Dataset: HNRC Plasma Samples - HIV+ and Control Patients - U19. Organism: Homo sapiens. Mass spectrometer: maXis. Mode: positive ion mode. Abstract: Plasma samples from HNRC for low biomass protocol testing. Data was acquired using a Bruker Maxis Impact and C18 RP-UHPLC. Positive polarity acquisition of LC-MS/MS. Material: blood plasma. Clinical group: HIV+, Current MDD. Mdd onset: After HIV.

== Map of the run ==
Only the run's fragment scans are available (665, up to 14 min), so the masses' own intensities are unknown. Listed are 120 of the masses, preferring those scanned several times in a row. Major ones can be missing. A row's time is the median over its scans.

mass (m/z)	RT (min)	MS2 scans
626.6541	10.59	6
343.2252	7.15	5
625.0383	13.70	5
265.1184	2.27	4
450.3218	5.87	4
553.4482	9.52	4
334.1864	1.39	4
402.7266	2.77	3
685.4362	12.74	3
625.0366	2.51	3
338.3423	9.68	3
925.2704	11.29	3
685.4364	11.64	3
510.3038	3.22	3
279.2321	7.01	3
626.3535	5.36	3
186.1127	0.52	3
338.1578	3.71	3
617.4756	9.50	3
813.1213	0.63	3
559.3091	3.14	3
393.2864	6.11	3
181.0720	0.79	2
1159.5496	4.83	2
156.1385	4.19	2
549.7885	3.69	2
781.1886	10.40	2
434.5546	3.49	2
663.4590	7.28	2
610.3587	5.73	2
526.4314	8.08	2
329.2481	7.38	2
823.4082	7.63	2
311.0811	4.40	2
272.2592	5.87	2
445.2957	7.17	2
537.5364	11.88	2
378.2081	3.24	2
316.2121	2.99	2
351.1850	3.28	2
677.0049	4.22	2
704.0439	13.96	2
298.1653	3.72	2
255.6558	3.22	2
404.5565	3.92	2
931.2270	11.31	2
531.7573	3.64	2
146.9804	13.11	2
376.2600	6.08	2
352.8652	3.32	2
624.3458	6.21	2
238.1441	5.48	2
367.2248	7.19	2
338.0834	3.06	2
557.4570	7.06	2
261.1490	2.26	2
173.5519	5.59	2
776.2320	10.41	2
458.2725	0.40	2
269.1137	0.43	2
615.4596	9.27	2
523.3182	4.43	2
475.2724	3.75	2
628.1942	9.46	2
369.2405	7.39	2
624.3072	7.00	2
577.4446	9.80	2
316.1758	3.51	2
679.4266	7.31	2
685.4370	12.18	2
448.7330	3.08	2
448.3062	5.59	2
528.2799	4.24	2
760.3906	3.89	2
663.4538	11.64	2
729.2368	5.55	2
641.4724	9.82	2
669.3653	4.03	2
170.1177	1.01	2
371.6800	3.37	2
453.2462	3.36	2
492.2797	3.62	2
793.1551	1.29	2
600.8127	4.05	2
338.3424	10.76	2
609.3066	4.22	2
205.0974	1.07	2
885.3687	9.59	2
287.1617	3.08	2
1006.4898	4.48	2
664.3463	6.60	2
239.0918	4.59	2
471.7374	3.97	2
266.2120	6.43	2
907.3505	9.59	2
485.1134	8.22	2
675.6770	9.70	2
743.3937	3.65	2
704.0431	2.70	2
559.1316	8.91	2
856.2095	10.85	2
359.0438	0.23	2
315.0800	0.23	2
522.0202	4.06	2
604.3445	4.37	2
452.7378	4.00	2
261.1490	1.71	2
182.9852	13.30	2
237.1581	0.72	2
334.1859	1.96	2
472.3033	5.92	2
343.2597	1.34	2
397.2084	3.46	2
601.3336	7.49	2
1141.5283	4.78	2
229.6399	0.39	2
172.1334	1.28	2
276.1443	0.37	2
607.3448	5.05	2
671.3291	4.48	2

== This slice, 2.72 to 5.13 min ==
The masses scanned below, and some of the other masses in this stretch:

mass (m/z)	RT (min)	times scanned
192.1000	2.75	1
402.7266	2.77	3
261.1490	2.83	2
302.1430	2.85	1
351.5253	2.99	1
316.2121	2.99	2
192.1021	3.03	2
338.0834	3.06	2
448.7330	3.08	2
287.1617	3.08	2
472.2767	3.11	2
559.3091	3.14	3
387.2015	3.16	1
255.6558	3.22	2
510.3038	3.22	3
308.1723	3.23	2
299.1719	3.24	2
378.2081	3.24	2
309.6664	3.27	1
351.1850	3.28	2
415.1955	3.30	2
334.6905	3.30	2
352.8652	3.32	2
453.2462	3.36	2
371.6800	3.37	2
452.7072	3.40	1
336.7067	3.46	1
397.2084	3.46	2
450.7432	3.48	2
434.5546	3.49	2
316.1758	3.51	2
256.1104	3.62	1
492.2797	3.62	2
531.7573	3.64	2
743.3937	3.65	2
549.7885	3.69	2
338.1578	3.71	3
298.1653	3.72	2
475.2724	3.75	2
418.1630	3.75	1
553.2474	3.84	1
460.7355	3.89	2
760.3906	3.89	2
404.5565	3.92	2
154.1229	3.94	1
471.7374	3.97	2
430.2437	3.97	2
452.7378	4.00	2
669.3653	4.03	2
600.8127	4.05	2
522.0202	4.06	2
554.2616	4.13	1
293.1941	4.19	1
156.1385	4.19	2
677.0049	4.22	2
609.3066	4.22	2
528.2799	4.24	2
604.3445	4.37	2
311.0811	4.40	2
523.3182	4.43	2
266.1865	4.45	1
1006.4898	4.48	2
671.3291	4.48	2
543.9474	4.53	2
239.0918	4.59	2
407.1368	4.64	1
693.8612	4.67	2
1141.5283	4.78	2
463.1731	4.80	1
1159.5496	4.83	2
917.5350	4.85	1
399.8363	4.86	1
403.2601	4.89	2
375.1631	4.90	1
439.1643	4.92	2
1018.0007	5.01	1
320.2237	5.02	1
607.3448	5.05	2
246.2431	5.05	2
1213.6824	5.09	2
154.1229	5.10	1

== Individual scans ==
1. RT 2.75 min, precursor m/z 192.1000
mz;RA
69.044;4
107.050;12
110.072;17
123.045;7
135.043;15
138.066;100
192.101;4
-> Small ions: 138.066 C6H8N3O+. No formula scored well. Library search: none.

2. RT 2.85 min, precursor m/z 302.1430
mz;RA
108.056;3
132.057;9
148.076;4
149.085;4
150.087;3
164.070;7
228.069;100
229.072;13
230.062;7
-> Ion C14H24NO4S+, likely [M+H]+ of C14H23NO4S; structure open. Estimated probability 1.00.
Peak formulas, by exact mass:
  164.070: C9H10NO2+
  228.069: C10H14NO3S+
Structure candidates for C14H23NO4S [M+H]+, most likely first:
  Sulfonterol, CC(C)(C)NCC(O)c1ccc(O)c(CS(C)(=O)=O)c1, p=41%
  CC(NC(C)(C)C)C(O)c1ccc(O)c(S(C)(=O)=O)c1 (in silico), p=9%
  something else, p=50%

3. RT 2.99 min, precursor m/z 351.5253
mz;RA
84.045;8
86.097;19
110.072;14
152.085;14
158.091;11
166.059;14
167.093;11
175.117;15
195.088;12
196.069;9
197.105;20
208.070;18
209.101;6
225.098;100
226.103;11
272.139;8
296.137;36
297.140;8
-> Small ions: 86.097 C5H12N+, 84.045 C4H6NO+. No formula scored well. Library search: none.

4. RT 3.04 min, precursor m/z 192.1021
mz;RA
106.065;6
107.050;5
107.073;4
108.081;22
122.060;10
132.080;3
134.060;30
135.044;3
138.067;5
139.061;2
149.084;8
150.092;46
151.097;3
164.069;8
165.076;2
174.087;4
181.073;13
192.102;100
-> The ion is C11H14NO2+. Estimated probability 1.00. Likely class: Pyridines and derivatives.
Peak formulas, by exact mass:
  106.065: C7H8N+
  107.050: C7H7O+
  108.081: C7H10N+
  122.060: C7H8NO+
  132.080: C9H10N+
  134.060: C8H8NO+
  135.044: C8H7O2+
  138.067: C8H10O2+•
  149.084: C9H11NO+•
  150.092: C9H12NO+
  192.102: C11H14NO2+ precursor

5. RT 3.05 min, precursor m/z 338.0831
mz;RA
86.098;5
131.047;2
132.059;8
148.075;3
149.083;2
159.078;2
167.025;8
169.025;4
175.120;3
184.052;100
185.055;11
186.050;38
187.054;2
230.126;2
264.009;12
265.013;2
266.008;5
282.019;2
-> Ion formula probably C13H21ClNO5S+. Estimated probability 0.51.
Peak formulas, by exact mass:
  167.025: C9H8ClO+
  184.052: C9H11ClNO+
  186.050: C12H10S+•
  264.009: C9H11ClNO4S+

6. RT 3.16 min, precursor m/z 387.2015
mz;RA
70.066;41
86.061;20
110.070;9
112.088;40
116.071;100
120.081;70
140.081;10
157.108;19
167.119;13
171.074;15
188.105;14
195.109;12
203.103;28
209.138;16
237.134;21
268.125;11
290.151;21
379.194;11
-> Small ions: 167.119 C9H15N2O+, 157.108 C6H13N4O+, 140.081 C6H10N3O+, 120.081 C8H10N+, 116.071 C5H10NO2+, 70.066 C4H8N+. No formula scored well. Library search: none.

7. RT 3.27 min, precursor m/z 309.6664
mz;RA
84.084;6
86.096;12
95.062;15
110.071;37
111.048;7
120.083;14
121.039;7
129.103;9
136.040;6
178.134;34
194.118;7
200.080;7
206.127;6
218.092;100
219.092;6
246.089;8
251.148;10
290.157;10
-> Small ions: 86.096 C5H12N+. No formula scored well. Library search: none.

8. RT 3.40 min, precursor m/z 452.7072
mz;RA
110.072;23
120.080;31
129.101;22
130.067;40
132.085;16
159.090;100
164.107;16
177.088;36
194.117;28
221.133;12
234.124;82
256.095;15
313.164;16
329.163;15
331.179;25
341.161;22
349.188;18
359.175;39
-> Small ions: 164.107 C10H14NO+, 110.072 C5H8N3+. No formula scored well. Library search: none.

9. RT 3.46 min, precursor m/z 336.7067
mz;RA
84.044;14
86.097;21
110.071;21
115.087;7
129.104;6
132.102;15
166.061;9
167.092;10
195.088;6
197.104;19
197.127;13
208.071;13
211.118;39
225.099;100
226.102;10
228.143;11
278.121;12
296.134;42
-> Small ions: 132.102 C6H14NO2+, 115.087 C5H11N2O+, 110.071 C5H8N3+, 86.097 C5H12N+. No formula scored well. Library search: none.

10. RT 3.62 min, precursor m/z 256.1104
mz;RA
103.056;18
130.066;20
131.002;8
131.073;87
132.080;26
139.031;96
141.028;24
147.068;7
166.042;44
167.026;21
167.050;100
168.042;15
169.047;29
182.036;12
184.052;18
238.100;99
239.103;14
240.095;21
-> Level 3: C13H18ClNO2 | [M+H]+ | Radafaxine or isomer | CC1NC(C)(C)COC1(O)c1cccc(Cl)c1. Class: Organoheterocyclic compounds > Oxazinanes.
Peak formulas, by exact mass:
  130.066: C9H8N+
  131.073: C9H9N+•
  139.031: C8H8Cl+
  166.042: C9H9ClN+
  167.026: C9H8ClO+
  167.050: C9H10ClN+•
  182.036: C9H9ClNO+
  184.052: C9H11ClNO+
  238.100: C13H17ClNO+

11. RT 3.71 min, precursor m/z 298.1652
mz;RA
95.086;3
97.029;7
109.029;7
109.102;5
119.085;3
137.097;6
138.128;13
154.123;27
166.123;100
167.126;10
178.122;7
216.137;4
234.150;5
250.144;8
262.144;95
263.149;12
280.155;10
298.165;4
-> The ion is C15H24NO5+. Estimated probability 0.95.
Peak formulas, by exact mass:
  97.029: C5H5O2+
  109.029: C6H5O2+
  109.102: C8H13+
  138.128: C9H16N+
  154.123: C9H16NO+
  166.123: C10H16NO+
  178.122: C11H16NO+
  234.150: C14H20NO2+
  250.144: C14H20NO3+
  262.144: C15H20NO3+
  280.155: C15H22NO4+
  298.165: C15H24NO5+ precursor

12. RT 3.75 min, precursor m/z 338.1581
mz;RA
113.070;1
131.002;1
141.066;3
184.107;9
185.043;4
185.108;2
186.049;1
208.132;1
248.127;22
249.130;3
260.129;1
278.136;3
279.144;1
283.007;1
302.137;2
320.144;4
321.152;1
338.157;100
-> Neutral losses: C2H4O2 to 278.136. Small ions: 141.066 C6H9N2O2+. Tentative formulas, best first: C13H20N7O4+ 0.19. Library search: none.

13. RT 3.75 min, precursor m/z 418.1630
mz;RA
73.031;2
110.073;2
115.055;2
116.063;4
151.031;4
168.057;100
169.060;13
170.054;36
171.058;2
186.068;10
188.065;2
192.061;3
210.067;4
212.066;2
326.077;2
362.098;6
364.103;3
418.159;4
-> Likely CC(NC(C)(C)C)C(OC1OC(C(=O)O)C(O)C(O)C1O)c1cccc(Cl)c1 or a close isomer (C19H28ClNO7, [M+H]+). Estimated probability 0.74. Likely class: Organooxygen compounds.
Peak formulas, by exact mass:
  151.031: C9H8Cl+
  168.057: C9H11ClN+
  186.068: C9H13ClNO+
  418.159: C19H29ClNO7+ precursor

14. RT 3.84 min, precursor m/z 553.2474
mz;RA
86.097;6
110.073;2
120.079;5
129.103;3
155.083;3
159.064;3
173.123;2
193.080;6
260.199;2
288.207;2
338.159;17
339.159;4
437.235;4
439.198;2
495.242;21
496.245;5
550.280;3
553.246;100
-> Small ions: 129.103 C6H13N2O+, 86.097 C5H12N+. No formula scored well. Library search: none.

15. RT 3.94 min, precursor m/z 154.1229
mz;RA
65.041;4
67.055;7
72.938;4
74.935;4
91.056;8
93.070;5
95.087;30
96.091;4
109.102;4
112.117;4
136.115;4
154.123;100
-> Ion formula probably C9H16NO+. This spectrum alone may not be enough to confirm it.

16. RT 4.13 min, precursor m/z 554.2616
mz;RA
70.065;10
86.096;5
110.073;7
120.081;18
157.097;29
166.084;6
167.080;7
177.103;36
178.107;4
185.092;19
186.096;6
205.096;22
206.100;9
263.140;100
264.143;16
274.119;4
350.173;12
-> Likely NCC(=O)NC(Cc1ccccc1)C(=O)NC(CO)C(=O)N1CCCC1C(=O)NC(Cc1ccccc1)C(=O)O or a close isomer (C28H35N5O7, [M+H]+). Estimated probability 0.74. Likely class: Polypeptides.
Peak formulas, by exact mass:
  70.065: C4H8N+
  120.081: C8H10N+
  157.097: C7H13N2O2+
  177.103: C10H13N2O+
  185.092: C8H13N2O3+
  205.096: C9H11N5O+•
  263.140: C14H19N2O3+

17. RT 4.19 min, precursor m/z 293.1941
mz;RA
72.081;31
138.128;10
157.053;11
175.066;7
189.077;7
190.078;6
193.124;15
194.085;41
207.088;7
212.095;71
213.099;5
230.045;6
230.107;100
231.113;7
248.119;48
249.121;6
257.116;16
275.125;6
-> Small ions: 138.128 C9H16N+, 72.081 C4H10N+. No formula scored well. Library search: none.

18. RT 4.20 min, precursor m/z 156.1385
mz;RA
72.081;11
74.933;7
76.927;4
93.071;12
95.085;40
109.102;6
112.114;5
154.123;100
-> Ion C9H18NO+, likely [M+H]+ of C9H17NO; structure open.

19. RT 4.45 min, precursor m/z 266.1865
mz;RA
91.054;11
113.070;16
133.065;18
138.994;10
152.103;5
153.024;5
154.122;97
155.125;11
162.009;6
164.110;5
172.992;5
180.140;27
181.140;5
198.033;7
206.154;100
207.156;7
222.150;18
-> Small ions: 113.070 C5H9N2O+, 91.054 C7H7+. Tentative formulas, best first: C14H24N3O2+ 0.30. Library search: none.

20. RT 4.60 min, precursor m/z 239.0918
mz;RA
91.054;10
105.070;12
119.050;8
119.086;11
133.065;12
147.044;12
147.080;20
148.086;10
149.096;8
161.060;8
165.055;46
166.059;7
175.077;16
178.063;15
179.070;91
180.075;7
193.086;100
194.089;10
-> Ion C12H15O5+, likely [M+H]+ of C12H14O5; structure open. Estimated probability 0.78.
Peak formulas, by exact mass:
  91.054: C7H7+
  105.070: C8H9+
  119.050: C8H7O+
  119.086: C9H11+
  133.065: C9H9O+
  147.044: C9H7O2+
  147.080: C10H11O+
  149.096: C10H13O+
  161.060: C10H9O2+
  165.055: C9H9O3+
  175.077: C11H11O2+
  178.063: C10H10O3+•
  179.070: C10H11O3+
  193.086: C11H13O3+
Structure candidates for C12H14O5 [M+H]+, most likely first:
  3-carboxy-4-methyl-5-propylene-2-furanpropanoic acid, CC=Cc1oc(CCC(=O)O)c(C(=O)O)c1C, p=36%
  3,4-dimethyl-5-carboxyethyl-2-furanacrylic acid, Cc1c(C=CC(=O)O)oc(CCC(=O)O)c1C, p=5%
  something else, p=59%

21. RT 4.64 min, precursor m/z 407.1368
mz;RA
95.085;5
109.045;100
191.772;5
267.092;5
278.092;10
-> Likely Cn1c(C(C)(C)NC(=O)C(=O)O)nc(C(=O)NCc2ccc(F)cc2)c(O)c1=O (C18H19FN4O6, [M+H]+). Estimated probability 0.76.
Peak formulas, by exact mass:
  95.085: C7H11+
  109.045: C7H6F+ fluorobenzyl
  267.092: C16H12FN2O+
  278.092: C16H12N3O2+
Structure candidates for C18H19FN4O6 [M+H]+, most likely first:
  Cn1c(C(C)(C)NC(=O)C(=O)O)nc(C(=O)NCc2ccc(F)cc2)c(O)c1=O, p=76%
  something else, p=24%

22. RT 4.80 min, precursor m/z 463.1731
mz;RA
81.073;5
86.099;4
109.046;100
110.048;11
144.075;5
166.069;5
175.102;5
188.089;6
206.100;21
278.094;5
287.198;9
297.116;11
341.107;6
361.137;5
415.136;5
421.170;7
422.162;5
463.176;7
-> Likely CC(=O)NNC(=O)C(=O)NC(C)(C)c1nc(C(=O)NCc2ccc(F)cc2)c(O)c(=O)n1C (C20H23FN6O6, [M+H]+). Estimated probability 0.73.
Peak formulas, by exact mass:
  109.046: C7H6F+ fluorobenzyl
  415.136: C18H19N6O6+
  463.176: C20H24FN6O6+ precursor
Structure candidates for C20H23FN6O6 [M+H]+, most likely first:
  CC(=O)NNC(=O)C(=O)NC(C)(C)c1nc(C(=O)NCc2ccc(F)cc2)c(O)c(=O)n1C, p=73%
  something else, p=27%

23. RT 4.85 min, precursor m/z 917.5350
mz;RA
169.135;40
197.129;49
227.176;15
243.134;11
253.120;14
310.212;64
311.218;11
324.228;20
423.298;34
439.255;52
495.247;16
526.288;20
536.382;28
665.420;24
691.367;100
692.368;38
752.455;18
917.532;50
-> Ion formula probably C45H73N8O12+. Estimated probability 0.69.
Peak formulas, by exact mass:
  169.135: C9H17N2O+
  197.129: C10H17N2O2+
  227.176: C12H23N2O2+
  243.134: C11H19N2O4+
  253.120: C13H13N6+
  310.212: C16H28N3O3+
  324.228: C17H30N3O3+
  691.367: C33H51N6O10+
  752.455: C36H62N7O10+
  917.532: C45H73N8O12+ precursor

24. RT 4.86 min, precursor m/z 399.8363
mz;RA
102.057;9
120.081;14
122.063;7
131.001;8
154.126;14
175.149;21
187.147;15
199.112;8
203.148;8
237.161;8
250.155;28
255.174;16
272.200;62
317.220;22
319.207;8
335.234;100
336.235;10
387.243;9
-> Small ions: 120.081 C8H10N+. No formula scored well. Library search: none.

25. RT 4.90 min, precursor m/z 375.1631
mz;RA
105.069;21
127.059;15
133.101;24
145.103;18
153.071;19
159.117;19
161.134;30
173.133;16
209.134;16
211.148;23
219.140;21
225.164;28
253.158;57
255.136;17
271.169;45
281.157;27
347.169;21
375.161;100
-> Neutral losses: CO to 347.169. Small ions: 173.133 C13H17+, 159.117 C12H15+, 153.071 C12H9+, 133.101 C10H13+. No formula scored well. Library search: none.

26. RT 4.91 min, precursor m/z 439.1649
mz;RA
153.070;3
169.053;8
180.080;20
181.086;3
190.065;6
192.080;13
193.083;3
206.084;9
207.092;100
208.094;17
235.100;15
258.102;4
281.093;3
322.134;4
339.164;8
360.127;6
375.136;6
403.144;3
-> Tentatively CC(O)CCc1nc(Cl)c(CO)n1Cc1ccc(-c2ccccc2-c2nn[nH]n2)cc1 or a related isomer (C22H23ClN6O2, [M+H]+). Estimated probability 0.52.
Peak formulas, by exact mass:
  169.053: C8H10ClN2+
  180.080: C7H15ClNO2+
  190.065: C14H8N+
  192.080: C8H15ClNO2+
  207.092: C14H11N2+
  235.100: C13H16ClN2+
Structure candidates for C22H23ClN6O2 [M+H]+, most likely first:
  CC(O)CCc1nc(Cl)c(CO)n1Cc1ccc(-c2ccccc2-c2nn[nH]n2)cc1, p=41%
  CCCC(O)c1nc(Cl)c(CO)n1Cc1ccc(-c2ccccc2-c2nn[nH]n2)cc1, p=6%
  something else, p=53%

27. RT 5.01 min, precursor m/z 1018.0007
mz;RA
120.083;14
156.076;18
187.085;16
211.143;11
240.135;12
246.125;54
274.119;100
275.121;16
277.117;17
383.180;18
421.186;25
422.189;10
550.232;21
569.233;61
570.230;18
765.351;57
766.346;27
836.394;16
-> Small ions: 156.076 C6H10N3O2+. No formula scored well. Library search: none.

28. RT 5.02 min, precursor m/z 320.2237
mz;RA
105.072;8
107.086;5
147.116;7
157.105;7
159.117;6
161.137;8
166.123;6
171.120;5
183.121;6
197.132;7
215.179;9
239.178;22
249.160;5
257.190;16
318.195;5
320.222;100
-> Small ions: 166.123 C10H16NO+, 159.117 C12H15+, 107.086 C8H11+. No formula scored well. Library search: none.

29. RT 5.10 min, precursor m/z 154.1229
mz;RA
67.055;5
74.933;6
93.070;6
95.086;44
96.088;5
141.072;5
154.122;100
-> The ion is C9H16NO+. Estimated probability 1.00.
Peak formulas, by exact mass:
  67.055: C5H7+
  93.070: C7H9+
  95.086: C7H11+
  154.122: C9H16NO+ precursor

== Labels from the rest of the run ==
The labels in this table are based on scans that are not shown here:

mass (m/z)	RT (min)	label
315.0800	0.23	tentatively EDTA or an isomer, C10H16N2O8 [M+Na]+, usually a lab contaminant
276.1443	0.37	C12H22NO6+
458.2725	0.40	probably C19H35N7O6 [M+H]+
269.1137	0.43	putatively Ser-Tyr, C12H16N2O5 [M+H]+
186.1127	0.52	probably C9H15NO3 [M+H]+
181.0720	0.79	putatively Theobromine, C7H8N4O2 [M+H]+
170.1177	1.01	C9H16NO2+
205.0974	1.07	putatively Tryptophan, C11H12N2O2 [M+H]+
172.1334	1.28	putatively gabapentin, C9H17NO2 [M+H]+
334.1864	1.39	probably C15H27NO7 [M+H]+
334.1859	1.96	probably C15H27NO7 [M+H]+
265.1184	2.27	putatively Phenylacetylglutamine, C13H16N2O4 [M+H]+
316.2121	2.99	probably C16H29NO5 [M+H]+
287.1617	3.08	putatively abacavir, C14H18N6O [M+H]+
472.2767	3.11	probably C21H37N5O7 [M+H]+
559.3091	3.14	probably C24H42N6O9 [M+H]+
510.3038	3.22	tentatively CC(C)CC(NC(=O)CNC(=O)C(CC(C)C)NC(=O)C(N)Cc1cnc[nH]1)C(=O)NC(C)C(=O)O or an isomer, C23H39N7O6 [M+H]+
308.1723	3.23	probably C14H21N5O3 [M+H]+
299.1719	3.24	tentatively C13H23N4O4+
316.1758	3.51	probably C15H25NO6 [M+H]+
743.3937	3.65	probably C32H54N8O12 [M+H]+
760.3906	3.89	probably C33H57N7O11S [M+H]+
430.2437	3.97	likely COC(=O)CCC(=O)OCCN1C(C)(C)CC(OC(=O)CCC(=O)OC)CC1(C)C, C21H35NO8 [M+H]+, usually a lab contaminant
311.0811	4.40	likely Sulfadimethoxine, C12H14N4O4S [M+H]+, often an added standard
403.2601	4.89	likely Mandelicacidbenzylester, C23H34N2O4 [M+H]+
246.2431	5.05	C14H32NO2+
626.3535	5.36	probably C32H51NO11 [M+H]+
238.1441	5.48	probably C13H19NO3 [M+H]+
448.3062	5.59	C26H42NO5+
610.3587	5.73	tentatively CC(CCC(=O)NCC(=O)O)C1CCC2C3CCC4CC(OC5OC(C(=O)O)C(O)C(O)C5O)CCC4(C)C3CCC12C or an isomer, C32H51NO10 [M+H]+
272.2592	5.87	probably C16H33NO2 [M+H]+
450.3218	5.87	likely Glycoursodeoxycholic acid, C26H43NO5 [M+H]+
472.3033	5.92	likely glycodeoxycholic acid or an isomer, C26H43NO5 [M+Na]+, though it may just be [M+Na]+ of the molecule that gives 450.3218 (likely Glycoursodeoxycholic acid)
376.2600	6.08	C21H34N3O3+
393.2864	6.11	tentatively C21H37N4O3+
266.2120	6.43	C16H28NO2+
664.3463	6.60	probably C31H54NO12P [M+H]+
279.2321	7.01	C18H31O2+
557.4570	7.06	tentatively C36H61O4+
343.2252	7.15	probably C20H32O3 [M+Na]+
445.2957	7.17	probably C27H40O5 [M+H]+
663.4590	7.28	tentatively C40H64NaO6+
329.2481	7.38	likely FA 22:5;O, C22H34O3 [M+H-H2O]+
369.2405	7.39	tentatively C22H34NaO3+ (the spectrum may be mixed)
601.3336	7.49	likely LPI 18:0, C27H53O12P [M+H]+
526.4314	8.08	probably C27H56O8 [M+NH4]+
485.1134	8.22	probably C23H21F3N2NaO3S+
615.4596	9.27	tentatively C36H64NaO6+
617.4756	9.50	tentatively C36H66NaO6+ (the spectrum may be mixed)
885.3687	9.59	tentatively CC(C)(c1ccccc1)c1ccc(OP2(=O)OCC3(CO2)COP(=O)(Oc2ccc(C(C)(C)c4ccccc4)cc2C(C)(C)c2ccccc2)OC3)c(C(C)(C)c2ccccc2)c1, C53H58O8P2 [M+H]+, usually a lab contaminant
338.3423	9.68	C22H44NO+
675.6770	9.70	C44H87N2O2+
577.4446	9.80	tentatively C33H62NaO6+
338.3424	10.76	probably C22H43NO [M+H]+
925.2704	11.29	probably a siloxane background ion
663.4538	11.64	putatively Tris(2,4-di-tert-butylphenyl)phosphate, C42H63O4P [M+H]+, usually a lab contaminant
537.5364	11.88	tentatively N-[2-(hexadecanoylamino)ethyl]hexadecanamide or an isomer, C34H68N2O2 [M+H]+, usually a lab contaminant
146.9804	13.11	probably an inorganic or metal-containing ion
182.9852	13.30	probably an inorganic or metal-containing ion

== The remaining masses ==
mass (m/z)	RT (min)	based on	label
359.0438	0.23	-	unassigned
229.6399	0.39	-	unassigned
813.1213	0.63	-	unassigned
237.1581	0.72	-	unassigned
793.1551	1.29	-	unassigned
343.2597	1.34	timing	probably [2M+H]+ of the molecule that gives 172.1334 (putatively gabapentin)
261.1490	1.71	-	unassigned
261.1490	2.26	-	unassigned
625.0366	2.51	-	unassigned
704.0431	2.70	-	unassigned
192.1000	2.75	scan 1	unassigned
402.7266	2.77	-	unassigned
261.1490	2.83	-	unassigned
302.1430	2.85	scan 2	probably C14H23NO4S [M+H]+
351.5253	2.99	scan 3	unassigned
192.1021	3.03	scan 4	C11H14NO2+
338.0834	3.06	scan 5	tentatively C13H21ClNO5S+
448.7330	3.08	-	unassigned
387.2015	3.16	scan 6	unassigned
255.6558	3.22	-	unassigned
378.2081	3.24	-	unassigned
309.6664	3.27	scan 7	unassigned
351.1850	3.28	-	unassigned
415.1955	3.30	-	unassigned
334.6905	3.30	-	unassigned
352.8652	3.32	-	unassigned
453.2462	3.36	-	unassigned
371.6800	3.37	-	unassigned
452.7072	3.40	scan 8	unassigned
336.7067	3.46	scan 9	unassigned
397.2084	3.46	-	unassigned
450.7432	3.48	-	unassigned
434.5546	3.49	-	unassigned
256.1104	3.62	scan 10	tentatively Radafaxine or an isomer, C13H18ClNO2 [M+H]+
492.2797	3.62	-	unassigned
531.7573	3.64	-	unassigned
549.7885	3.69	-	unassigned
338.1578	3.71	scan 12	unassigned
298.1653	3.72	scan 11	C15H24NO5+
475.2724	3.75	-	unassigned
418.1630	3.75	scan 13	likely CC(NC(C)(C)C)C(OC1OC(C(=O)O)C(O)C(O)C1O)c1cccc(Cl)c1 or an isomer, C19H28ClNO7 [M+H]+
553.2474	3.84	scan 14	unassigned
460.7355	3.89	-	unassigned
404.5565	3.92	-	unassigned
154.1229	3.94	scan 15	tentatively C9H16NO+
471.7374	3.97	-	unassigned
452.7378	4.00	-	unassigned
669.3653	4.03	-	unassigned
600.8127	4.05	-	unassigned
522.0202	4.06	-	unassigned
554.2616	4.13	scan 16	likely NCC(=O)NC(Cc1ccccc1)C(=O)NC(CO)C(=O)N1CCCC1C(=O)NC(Cc1ccccc1)C(=O)O or an isomer, C28H35N5O7 [M+H]+
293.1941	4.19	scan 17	unassigned
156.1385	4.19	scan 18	probably C9H17NO [M+H]+
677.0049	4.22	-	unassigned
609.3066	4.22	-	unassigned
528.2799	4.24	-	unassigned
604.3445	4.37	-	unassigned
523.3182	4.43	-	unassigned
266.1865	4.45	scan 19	unassigned
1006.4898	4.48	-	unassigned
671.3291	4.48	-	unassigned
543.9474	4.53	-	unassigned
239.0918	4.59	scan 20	probably C12H14O5 [M+H]+
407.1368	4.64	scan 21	likely Cn1c(C(C)(C)NC(=O)C(=O)O)nc(C(=O)NCc2ccc(F)cc2)c(O)c1=O, C18H19FN4O6 [M+H]+
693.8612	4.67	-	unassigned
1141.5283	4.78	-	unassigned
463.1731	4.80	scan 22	likely CC(=O)NNC(=O)C(=O)NC(C)(C)c1nc(C(=O)NCc2ccc(F)cc2)c(O)c(=O)n1C, C20H23FN6O6 [M+H]+
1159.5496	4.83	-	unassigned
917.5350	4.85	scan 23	tentatively C45H73N8O12+
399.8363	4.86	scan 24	unassigned
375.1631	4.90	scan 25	unassigned
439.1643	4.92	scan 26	tentatively CC(O)CCc1nc(Cl)c(CO)n1Cc1ccc(-c2ccccc2-c2nn[nH]n2)cc1 or an isomer, C22H23ClN6O2 [M+H]+
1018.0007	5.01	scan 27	unassigned
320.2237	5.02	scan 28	unassigned
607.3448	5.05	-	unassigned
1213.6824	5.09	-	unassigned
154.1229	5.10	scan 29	C9H16NO+
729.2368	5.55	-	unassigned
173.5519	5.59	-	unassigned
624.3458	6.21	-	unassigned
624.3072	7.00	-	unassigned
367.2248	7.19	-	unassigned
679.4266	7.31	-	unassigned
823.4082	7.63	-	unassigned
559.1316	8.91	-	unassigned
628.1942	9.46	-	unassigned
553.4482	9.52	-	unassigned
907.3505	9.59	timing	probably [M+Na]+ of the molecule that gives 885.3687 (C53H58O8P2), usually a lab contaminant
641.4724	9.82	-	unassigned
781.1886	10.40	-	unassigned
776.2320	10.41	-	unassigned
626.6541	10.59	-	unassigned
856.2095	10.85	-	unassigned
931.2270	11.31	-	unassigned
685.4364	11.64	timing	probably [M+Na]+ of the molecule that gives 663.4538 (putatively Tris(2,4-di-tert-butylphenyl)phosphate), usually a lab contaminant
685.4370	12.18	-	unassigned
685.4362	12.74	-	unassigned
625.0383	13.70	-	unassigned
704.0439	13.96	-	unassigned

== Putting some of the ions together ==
- At 1.28 min, 2 masses probably come from one molecule, putatively gabapentin (C9H17NO2): 172.1334 [M+H]+ and 343.2597 [2M+H]+.
- At 9.59 min, 2 masses probably come from one molecule, tentatively CC(C)(c1ccccc1)c1ccc(OP2(=O)OCC3(CO2)COP(=O)(Oc2ccc(C(C)(C)c4ccccc4)cc2C(C)(C)c2ccccc2)OC3)c(C(C)(C)c2ccccc2)c1 (C53H58O8P2), usually a lab contaminant: 885.3687 [M+H]+ and 907.3505 [M+Na]+.
- At 11.64 min, 2 masses probably come from one molecule, putatively Tris(2,4-di-tert-butylphenyl)phosphate (C42H63O4P), usually a lab contaminant: 663.4538 [M+H]+ and 685.4364 [M+Na]+.